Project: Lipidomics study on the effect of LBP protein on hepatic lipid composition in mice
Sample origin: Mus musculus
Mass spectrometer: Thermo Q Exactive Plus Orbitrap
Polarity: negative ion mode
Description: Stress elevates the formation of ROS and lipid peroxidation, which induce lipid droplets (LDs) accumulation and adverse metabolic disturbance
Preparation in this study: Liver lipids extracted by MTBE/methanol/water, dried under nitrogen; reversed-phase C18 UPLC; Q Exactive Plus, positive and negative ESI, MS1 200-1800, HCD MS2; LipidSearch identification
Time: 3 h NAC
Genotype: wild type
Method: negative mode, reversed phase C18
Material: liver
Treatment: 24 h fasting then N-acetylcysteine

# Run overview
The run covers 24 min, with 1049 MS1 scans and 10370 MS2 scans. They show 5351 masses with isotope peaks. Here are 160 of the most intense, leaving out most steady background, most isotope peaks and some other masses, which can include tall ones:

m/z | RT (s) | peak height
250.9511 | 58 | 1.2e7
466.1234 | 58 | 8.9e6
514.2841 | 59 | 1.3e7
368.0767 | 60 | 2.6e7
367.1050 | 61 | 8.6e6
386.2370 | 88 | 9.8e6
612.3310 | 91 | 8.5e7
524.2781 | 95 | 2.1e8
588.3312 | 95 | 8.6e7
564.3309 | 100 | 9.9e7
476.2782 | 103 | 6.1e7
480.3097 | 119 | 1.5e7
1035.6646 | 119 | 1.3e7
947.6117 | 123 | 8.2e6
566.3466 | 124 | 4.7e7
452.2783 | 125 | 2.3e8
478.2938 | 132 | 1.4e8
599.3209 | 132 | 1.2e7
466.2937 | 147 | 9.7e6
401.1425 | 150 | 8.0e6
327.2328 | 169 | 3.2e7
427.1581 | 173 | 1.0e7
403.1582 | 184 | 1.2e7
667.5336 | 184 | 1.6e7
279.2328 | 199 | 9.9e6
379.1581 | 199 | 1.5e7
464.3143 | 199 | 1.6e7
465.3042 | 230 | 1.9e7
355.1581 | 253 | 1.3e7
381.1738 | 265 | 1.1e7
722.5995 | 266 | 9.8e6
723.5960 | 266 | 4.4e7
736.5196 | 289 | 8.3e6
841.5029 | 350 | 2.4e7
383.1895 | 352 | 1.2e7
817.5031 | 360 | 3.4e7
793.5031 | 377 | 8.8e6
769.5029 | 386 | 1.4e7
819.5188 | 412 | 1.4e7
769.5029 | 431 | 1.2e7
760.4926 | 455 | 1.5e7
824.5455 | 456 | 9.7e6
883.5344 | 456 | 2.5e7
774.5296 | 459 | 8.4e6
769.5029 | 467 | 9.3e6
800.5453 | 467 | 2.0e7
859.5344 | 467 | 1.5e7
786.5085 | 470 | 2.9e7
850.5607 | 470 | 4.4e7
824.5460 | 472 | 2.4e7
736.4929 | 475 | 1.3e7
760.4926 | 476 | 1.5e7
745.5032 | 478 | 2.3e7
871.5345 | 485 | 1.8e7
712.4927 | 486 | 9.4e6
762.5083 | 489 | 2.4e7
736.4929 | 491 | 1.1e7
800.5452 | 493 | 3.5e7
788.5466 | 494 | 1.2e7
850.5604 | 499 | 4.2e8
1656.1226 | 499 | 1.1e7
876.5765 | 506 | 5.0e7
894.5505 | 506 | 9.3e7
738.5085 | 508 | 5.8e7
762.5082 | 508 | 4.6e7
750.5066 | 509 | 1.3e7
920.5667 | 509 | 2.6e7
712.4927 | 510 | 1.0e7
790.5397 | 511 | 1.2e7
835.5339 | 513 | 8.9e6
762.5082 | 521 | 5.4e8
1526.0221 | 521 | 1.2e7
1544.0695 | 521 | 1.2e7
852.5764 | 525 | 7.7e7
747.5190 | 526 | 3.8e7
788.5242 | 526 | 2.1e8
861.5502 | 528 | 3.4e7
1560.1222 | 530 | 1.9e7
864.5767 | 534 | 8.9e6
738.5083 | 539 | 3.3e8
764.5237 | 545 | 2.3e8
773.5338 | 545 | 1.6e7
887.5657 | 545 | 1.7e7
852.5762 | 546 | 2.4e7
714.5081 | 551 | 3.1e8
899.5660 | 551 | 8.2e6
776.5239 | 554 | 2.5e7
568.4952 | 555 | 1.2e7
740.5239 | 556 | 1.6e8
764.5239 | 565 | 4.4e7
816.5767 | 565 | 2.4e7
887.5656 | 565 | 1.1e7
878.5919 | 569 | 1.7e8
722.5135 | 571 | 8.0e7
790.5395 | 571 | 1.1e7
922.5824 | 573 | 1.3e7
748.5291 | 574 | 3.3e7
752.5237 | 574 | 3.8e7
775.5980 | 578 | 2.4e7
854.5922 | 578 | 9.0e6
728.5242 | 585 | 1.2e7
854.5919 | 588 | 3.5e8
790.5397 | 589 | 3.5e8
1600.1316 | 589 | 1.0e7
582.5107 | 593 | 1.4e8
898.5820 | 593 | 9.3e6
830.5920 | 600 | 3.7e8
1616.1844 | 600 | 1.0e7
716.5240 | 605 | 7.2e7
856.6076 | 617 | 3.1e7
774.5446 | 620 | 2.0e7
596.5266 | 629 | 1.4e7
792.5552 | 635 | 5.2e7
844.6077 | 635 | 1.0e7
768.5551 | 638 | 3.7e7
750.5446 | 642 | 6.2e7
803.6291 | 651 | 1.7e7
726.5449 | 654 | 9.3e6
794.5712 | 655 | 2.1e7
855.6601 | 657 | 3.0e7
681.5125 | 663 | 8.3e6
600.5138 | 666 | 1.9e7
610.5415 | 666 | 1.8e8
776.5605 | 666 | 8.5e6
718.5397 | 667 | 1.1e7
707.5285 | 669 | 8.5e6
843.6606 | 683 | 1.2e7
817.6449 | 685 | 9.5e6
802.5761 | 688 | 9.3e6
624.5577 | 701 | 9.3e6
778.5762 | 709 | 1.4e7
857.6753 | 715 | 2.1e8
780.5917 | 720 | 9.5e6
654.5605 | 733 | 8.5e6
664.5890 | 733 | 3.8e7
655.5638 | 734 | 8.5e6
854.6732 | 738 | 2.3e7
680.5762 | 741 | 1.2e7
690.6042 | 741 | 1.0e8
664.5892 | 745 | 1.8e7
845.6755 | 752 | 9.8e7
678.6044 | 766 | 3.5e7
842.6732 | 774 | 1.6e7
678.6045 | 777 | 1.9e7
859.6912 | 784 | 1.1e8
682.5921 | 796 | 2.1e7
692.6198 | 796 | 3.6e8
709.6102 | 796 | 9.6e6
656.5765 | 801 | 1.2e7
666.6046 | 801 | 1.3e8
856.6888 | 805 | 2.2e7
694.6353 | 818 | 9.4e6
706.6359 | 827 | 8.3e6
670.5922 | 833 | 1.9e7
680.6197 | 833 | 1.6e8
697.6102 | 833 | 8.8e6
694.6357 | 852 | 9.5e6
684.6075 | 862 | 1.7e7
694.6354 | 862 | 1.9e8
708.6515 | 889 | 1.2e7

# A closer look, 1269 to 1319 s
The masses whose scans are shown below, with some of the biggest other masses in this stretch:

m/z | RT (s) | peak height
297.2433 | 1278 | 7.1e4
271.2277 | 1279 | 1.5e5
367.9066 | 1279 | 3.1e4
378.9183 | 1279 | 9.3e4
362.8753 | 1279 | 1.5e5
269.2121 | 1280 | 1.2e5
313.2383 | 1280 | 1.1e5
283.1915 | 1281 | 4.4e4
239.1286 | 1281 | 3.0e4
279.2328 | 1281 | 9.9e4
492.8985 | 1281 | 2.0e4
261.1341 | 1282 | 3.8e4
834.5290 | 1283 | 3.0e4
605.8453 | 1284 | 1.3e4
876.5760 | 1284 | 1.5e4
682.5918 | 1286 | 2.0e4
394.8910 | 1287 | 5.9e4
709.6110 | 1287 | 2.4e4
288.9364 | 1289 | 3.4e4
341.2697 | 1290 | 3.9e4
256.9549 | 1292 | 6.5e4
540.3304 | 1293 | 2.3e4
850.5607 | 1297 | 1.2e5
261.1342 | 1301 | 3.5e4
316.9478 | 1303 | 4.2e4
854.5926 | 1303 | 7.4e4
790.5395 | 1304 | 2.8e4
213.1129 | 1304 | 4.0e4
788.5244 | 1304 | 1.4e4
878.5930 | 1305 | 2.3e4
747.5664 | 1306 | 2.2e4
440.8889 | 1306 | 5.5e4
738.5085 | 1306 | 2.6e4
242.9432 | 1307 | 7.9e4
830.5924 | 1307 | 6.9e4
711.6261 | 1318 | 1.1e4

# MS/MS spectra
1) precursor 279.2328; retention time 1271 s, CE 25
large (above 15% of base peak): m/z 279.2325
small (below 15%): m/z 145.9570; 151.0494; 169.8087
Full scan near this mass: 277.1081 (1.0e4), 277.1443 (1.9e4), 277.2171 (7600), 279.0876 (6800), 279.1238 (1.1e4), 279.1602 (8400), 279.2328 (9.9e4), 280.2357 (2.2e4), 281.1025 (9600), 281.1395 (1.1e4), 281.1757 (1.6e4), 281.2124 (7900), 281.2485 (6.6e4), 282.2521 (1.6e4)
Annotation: Ion formula probably C18H31O2-. A better scan would help confirm this.

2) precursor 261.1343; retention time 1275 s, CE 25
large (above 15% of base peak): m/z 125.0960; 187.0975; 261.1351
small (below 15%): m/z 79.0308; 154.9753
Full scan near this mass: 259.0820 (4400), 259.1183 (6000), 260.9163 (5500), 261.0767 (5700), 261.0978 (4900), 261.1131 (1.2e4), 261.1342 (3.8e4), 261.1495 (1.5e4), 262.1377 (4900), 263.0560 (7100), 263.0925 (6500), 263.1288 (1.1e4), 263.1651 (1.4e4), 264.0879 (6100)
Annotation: Ion formula probably C12H21O6-. The spectrum may be mixed.
Peak assignments: m/z 261.1351 precursor; m/z 187.0975 C9H15O4- (C3H6O2 lost)

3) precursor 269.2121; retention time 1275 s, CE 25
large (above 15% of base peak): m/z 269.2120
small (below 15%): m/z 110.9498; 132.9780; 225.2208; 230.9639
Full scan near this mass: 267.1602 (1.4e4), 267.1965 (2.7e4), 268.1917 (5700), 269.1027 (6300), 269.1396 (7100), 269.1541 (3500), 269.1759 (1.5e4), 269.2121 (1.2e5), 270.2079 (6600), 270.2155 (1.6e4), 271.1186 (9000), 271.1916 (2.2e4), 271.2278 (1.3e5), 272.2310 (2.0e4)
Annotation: Ion formula probably C16H29O3-. A better scan would help confirm this.

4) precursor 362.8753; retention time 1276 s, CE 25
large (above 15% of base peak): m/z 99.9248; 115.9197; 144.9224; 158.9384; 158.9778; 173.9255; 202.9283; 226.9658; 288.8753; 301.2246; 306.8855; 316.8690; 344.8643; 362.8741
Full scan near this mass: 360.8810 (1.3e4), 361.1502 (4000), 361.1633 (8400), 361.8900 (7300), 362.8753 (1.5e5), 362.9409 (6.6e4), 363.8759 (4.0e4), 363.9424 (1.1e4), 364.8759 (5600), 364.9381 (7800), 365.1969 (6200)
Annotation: Reads as inorganic or metal-containing ion.

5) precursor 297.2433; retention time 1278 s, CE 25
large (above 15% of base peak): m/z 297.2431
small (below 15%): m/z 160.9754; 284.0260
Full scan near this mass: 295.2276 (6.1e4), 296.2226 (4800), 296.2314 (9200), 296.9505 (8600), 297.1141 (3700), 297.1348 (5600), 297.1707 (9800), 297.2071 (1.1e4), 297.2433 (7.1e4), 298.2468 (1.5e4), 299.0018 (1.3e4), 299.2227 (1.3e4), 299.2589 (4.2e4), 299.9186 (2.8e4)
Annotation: Ion formula probably C18H33O3-. A better scan would help confirm this.

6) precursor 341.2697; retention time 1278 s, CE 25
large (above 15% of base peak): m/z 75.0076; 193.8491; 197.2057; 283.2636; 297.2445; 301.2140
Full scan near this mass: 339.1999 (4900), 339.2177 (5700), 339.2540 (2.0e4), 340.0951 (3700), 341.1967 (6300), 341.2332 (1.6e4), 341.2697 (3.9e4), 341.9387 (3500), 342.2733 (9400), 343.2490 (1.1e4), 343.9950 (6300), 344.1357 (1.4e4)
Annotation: Ion formula probably C20H37O4-. A better scan would help confirm this.

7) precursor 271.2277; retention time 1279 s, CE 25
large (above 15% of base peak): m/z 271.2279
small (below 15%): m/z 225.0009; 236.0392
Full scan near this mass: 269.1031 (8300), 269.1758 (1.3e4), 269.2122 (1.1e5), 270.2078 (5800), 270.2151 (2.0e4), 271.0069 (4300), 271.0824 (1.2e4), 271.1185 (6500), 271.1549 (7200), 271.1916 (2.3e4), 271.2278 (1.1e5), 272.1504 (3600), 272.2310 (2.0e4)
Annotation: Ion formula C16H31O3-; adduct and structure open. A better scan would help confirm this.

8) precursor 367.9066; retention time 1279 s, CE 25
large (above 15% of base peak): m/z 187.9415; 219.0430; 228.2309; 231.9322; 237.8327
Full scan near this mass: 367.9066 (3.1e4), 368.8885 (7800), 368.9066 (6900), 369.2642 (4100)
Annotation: Reads as inorganic or metal-containing ion.

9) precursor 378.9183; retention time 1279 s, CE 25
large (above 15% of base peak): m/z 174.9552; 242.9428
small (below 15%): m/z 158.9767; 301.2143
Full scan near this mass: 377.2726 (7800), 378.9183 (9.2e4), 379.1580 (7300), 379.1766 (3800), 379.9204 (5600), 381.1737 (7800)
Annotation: Reads as inorganic or metal-containing ion. A better scan would help confirm this.

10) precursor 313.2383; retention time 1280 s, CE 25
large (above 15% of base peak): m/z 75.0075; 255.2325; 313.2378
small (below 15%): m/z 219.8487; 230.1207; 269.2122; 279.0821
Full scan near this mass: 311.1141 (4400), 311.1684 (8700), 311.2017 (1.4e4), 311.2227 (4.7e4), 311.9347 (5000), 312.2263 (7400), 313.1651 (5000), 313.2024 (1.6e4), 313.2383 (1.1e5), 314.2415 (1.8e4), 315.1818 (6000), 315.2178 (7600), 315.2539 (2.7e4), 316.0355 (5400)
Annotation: C18H33O4-; most likely C18H34O4 as [M-H]-. No structure assigned.

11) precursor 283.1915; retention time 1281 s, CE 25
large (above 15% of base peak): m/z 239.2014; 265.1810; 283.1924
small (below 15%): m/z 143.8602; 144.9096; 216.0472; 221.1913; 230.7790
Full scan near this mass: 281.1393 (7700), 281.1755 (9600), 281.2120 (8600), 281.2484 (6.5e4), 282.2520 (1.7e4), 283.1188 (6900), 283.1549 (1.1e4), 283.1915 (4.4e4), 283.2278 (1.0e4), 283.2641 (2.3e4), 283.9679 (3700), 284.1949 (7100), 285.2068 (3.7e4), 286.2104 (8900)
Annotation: A weak lead: FA 16:2;O2, C16H28O4, [M-H]-. The spectrum may be mixed.
Peak assignments: m/z 283.1924 precursor; m/z 265.1810 C16H25O3- (H2O lost); m/z 239.2014 C15H27O2- (CO2 lost); m/z 221.1913 C15H25O- (CH2O3 lost)

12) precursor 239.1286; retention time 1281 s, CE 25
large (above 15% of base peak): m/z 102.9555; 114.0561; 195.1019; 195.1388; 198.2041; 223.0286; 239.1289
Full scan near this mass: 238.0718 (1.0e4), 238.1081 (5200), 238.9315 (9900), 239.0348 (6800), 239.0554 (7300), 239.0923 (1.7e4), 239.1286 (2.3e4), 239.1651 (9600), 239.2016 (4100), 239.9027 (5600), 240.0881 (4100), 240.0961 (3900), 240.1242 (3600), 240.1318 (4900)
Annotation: Ion formula probably C13H19O4-. A better scan would help confirm this. The spectrum may be mixed.

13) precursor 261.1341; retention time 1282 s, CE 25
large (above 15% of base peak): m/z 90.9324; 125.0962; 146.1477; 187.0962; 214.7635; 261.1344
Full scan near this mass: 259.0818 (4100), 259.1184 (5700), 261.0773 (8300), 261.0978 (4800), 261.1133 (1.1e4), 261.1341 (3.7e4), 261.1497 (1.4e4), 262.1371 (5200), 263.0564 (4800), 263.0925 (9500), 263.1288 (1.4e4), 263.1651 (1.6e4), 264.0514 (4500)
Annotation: Ion formula probably C12H21O6-. A better scan would help confirm this. The spectrum may be mixed.

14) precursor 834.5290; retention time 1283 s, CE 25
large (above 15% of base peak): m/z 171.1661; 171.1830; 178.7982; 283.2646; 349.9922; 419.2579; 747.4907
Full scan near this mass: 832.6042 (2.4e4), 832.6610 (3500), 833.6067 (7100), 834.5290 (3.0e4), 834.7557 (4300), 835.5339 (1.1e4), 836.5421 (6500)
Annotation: Ion formula probably C46H77NO10P-.

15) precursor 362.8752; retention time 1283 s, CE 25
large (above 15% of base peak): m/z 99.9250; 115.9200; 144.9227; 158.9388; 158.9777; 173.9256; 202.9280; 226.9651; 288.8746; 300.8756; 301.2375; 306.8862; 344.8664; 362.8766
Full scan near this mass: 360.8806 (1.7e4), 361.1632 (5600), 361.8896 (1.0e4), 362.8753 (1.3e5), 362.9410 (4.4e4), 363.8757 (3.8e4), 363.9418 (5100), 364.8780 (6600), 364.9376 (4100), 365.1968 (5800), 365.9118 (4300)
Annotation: Reads as inorganic or metal-containing ion.

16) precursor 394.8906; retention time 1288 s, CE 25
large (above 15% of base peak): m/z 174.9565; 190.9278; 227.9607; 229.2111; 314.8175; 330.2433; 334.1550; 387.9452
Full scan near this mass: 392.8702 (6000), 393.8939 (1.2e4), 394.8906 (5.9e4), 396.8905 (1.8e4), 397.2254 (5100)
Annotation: Reads as inorganic or metal-containing ion.

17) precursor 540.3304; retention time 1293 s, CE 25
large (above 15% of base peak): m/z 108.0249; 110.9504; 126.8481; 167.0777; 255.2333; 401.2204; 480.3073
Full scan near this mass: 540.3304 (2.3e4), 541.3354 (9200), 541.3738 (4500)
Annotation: Fragments are those of a lysophosphatidylcholine. Mass fits LPC 16:0, C24H50NO7P, as [M+HCOO]-. Branching and the place of the chain on the backbone are not determined.
Peak assignments: m/z 255.2333 C16H31O2-

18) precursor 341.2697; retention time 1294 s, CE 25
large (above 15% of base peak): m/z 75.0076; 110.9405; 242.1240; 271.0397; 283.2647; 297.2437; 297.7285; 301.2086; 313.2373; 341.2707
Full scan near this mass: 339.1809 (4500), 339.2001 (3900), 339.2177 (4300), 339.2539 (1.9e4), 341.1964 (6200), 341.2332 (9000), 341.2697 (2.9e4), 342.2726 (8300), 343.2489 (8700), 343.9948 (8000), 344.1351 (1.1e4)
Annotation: Ion formula probably C20H37O4-. A better scan would help confirm this.

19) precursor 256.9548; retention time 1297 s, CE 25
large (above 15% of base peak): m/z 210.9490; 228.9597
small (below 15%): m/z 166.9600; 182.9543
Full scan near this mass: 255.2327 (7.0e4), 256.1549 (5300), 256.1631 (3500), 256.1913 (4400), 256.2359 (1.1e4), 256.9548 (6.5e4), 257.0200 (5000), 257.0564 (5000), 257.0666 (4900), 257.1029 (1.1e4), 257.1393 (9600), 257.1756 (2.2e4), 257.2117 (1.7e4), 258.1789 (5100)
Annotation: Reads as inorganic or metal-containing ion. The spectrum may be mixed.

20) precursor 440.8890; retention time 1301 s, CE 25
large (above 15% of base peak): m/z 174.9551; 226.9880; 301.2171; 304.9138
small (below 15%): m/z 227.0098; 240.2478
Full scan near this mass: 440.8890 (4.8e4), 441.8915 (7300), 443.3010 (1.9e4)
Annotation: Reads as inorganic or metal-containing ion. A better scan would help confirm this.

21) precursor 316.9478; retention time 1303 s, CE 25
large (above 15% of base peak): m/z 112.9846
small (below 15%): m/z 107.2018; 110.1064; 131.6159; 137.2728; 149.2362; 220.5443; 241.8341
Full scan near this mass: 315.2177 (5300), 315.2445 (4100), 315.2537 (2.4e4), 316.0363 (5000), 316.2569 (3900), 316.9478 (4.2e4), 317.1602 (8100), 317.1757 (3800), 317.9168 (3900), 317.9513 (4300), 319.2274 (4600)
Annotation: Reads as inorganic or metal-containing ion. A better scan would help confirm this.

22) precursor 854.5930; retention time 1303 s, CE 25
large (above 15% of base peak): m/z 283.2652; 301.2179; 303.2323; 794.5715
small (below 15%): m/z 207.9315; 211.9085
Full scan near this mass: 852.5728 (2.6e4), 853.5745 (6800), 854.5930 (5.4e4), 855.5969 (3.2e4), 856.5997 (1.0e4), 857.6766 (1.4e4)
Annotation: The fragments point to phosphatidylcholine: PC 18:0_20:4, C46H84NO8P, [M+HCOO]-.
Peak assignments: m/z 794.5715 C45H81NO8P- (C2H4O2 lost); m/z 303.2323 C20H31O2-; m/z 301.2179 C20H29O2-

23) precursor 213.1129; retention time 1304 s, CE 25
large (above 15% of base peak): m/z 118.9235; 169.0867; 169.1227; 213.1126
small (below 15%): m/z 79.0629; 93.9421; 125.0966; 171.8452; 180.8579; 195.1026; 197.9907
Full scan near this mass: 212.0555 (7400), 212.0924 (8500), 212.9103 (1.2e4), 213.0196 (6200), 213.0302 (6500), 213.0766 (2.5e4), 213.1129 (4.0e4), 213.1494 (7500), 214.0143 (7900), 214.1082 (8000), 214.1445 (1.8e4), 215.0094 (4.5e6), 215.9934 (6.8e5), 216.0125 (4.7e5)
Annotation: Ion formula probably C11H17O4-. The spectrum may be mixed.

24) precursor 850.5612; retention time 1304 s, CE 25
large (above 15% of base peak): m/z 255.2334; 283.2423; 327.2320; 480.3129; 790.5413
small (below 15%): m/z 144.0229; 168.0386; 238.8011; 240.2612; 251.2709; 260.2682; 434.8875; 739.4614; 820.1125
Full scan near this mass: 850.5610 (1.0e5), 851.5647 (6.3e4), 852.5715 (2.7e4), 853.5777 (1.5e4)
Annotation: Level 3: PC 16:0_22:6 | C46H80NO8P | [M+HCOO]-.
Peak assignments: m/z 480.3129 C30H42NO4-; m/z 327.2320 C22H31O2-; m/z 283.2423 C21H31-; m/z 255.2334 C16H31O2-

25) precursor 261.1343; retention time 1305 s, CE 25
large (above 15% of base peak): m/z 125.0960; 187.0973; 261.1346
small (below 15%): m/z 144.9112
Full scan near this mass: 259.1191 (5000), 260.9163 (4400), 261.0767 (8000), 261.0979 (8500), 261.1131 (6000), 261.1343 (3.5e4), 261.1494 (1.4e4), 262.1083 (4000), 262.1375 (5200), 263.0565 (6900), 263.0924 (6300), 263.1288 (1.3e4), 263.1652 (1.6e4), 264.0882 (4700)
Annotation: Ion formula C12H21O6-; adduct and structure open.
Peak assignments: m/z 261.1346 precursor; m/z 187.0973 C9H15O4- (C3H6O2 lost)

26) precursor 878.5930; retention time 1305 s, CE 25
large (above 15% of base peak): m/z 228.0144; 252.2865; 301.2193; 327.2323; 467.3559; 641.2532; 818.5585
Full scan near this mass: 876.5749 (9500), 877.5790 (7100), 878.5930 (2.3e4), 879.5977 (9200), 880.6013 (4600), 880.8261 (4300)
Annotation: Ion formula C49H85NO10P-; adduct and structure open. A better scan would help confirm this.
Peak assignments: m/z 467.3559 C34H45N-•; m/z 327.2323 C22H31O2-; m/z 228.0144 C8H6NO7-

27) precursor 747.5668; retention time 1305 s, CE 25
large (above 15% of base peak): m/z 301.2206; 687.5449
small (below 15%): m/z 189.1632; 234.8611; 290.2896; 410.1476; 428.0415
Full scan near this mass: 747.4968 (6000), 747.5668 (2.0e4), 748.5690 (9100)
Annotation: A weak lead: PE-Cer 36:1;O2, C38H77N2O6P, [M+CH3COO]-.
Peak assignments: m/z 687.5449 C38H76N2O6P- (C2H4O2 lost)

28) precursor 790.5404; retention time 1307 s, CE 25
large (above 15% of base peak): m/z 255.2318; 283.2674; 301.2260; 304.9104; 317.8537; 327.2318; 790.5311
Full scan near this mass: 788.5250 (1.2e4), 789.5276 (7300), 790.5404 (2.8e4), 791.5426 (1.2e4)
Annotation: C45H77NO8P-; most likely C45H78NO8P as [M-H]-. No structure assigned. Class: Glycerophospholipids.
Peak assignments: m/z 790.5311 precursor; m/z 327.2318 C22H31O2-; m/z 255.2318 C16H31O2-

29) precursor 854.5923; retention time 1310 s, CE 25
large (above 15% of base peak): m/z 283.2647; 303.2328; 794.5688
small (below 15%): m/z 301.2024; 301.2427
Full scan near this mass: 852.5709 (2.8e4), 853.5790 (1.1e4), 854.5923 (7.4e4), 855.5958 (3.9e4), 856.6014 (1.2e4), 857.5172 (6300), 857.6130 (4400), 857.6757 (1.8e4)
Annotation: [M+HCOO]- of PC 18:0_20:4, C46H84NO8P (rule-based lipid annotation).
Peak assignments: m/z 794.5688 C45H81NO8P- (C2H4O2 lost); m/z 303.2328 C20H31O2-; m/z 301.2024 C16H29O5-; m/z 283.2647 C18H35O2-

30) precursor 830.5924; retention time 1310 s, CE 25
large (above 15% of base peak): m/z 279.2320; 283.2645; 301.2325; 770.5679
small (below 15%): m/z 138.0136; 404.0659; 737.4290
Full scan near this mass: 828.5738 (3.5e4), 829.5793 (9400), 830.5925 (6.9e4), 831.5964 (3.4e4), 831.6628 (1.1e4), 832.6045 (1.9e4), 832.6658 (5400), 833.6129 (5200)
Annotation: Lipid: PC 18:0_18:2 (C44H84NO8P, [M+HCOO]-). Double-bond positions are not determined.
Peak assignments: m/z 770.5679 C43H81NO8P- (C2H4O2 lost); m/z 283.2645 C18H35O2-; m/z 279.2320 C18H31O2-

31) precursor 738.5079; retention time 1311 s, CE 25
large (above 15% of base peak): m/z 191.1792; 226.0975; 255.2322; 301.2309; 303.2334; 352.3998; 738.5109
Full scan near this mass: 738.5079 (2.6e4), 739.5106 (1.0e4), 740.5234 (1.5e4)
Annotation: A weak lead: PE 36:4, C41H74NO8P, [M-H]-.
Peak assignments: m/z 738.5109 precursor; m/z 303.2334 C20H31O2-; m/z 255.2322 C16H31O2-

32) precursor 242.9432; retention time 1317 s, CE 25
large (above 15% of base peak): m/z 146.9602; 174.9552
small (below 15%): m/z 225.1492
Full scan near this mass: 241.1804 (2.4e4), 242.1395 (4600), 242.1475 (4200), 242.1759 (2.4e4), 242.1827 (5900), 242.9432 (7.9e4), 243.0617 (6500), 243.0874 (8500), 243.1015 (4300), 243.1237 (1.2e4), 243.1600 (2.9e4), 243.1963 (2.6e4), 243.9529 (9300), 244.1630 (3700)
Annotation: Reads as inorganic or metal-containing ion. A better scan would help confirm this. The spectrum may be mixed.

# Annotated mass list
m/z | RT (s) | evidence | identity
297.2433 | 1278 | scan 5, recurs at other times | tentatively C18H33O3- (perhaps background, or a peak's tail)
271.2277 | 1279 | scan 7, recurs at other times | probably C16H31O3- (perhaps background, or a peak's tail)
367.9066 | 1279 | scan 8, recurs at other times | probably an inorganic or metal-containing ion (perhaps background, or a peak's tail)
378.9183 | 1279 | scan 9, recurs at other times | probably an inorganic or metal-containing ion (perhaps background, or a peak's tail)
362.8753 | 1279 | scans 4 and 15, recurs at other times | probably an inorganic or metal-containing ion (perhaps background, or a peak's tail)
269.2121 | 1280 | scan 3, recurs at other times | tentatively C16H29O3- (perhaps background, or a peak's tail)
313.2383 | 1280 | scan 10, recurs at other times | probably C18H34O4 [M-H]- (perhaps background, or a peak's tail)
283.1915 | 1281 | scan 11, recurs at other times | tentatively FA 16:2;O2, C16H28O4 [M-H]- (the spectrum may be mixed) (perhaps background, or a peak's tail)
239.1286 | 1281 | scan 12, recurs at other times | tentatively C13H19O4- (the spectrum may be mixed) (perhaps background, or a peak's tail)
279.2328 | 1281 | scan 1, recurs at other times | tentatively C18H31O2- (perhaps background, or a peak's tail)
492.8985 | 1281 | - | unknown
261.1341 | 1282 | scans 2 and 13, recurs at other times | tentatively C12H21O6- (the spectrum may be mixed) (perhaps background, or a peak's tail)
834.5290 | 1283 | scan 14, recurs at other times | tentatively C46H77NO10P- (perhaps background, or a peak's tail)
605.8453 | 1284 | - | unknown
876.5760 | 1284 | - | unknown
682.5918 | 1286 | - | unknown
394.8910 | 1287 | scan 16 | probably an inorganic or metal-containing ion
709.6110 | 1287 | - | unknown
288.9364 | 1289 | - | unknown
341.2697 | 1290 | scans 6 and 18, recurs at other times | tentatively C20H37O4- (perhaps background, or a peak's tail)
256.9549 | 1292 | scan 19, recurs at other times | probably an inorganic or metal-containing ion (perhaps background, or a peak's tail)
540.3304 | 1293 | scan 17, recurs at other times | LPC 16:0, C24H50NO7P [M+HCOO]- (perhaps background, or a peak's tail)
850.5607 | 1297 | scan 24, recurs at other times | PC 16:0_22:6, C46H80NO8P [M+HCOO]- (perhaps background, or a peak's tail)
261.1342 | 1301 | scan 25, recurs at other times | C12H21O6- (perhaps background, or a peak's tail)
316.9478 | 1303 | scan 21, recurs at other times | probably an inorganic or metal-containing ion (perhaps background, or a peak's tail)
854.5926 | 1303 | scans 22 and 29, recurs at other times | PC 18:0_20:4, C46H84NO8P [M+HCOO]- (perhaps background, or a peak's tail)
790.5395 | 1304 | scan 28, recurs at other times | probably C45H78NO8P [M-H]- (perhaps background, or a peak's tail)
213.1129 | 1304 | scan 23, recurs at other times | tentatively C11H17O4- (the spectrum may be mixed) (perhaps background, or a peak's tail)
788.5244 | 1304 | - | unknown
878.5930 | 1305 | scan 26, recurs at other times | probably C49H85NO10P- (perhaps background, or a peak's tail)
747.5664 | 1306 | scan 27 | tentatively PE-Cer 36:1;O2, C38H77N2O6P [M+CH3COO]-
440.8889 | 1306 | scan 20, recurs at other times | probably an inorganic or metal-containing ion (perhaps background, or a peak's tail)
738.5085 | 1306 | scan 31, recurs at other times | tentatively PE 36:4, C41H74NO8P [M-H]- (perhaps background, or a peak's tail)
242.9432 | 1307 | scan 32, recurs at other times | probably an inorganic or metal-containing ion (perhaps background, or a peak's tail)
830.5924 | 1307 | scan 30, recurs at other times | PC 18:0_18:2, C44H84NO8P [M+HCOO]- (perhaps background, or a peak's tail)
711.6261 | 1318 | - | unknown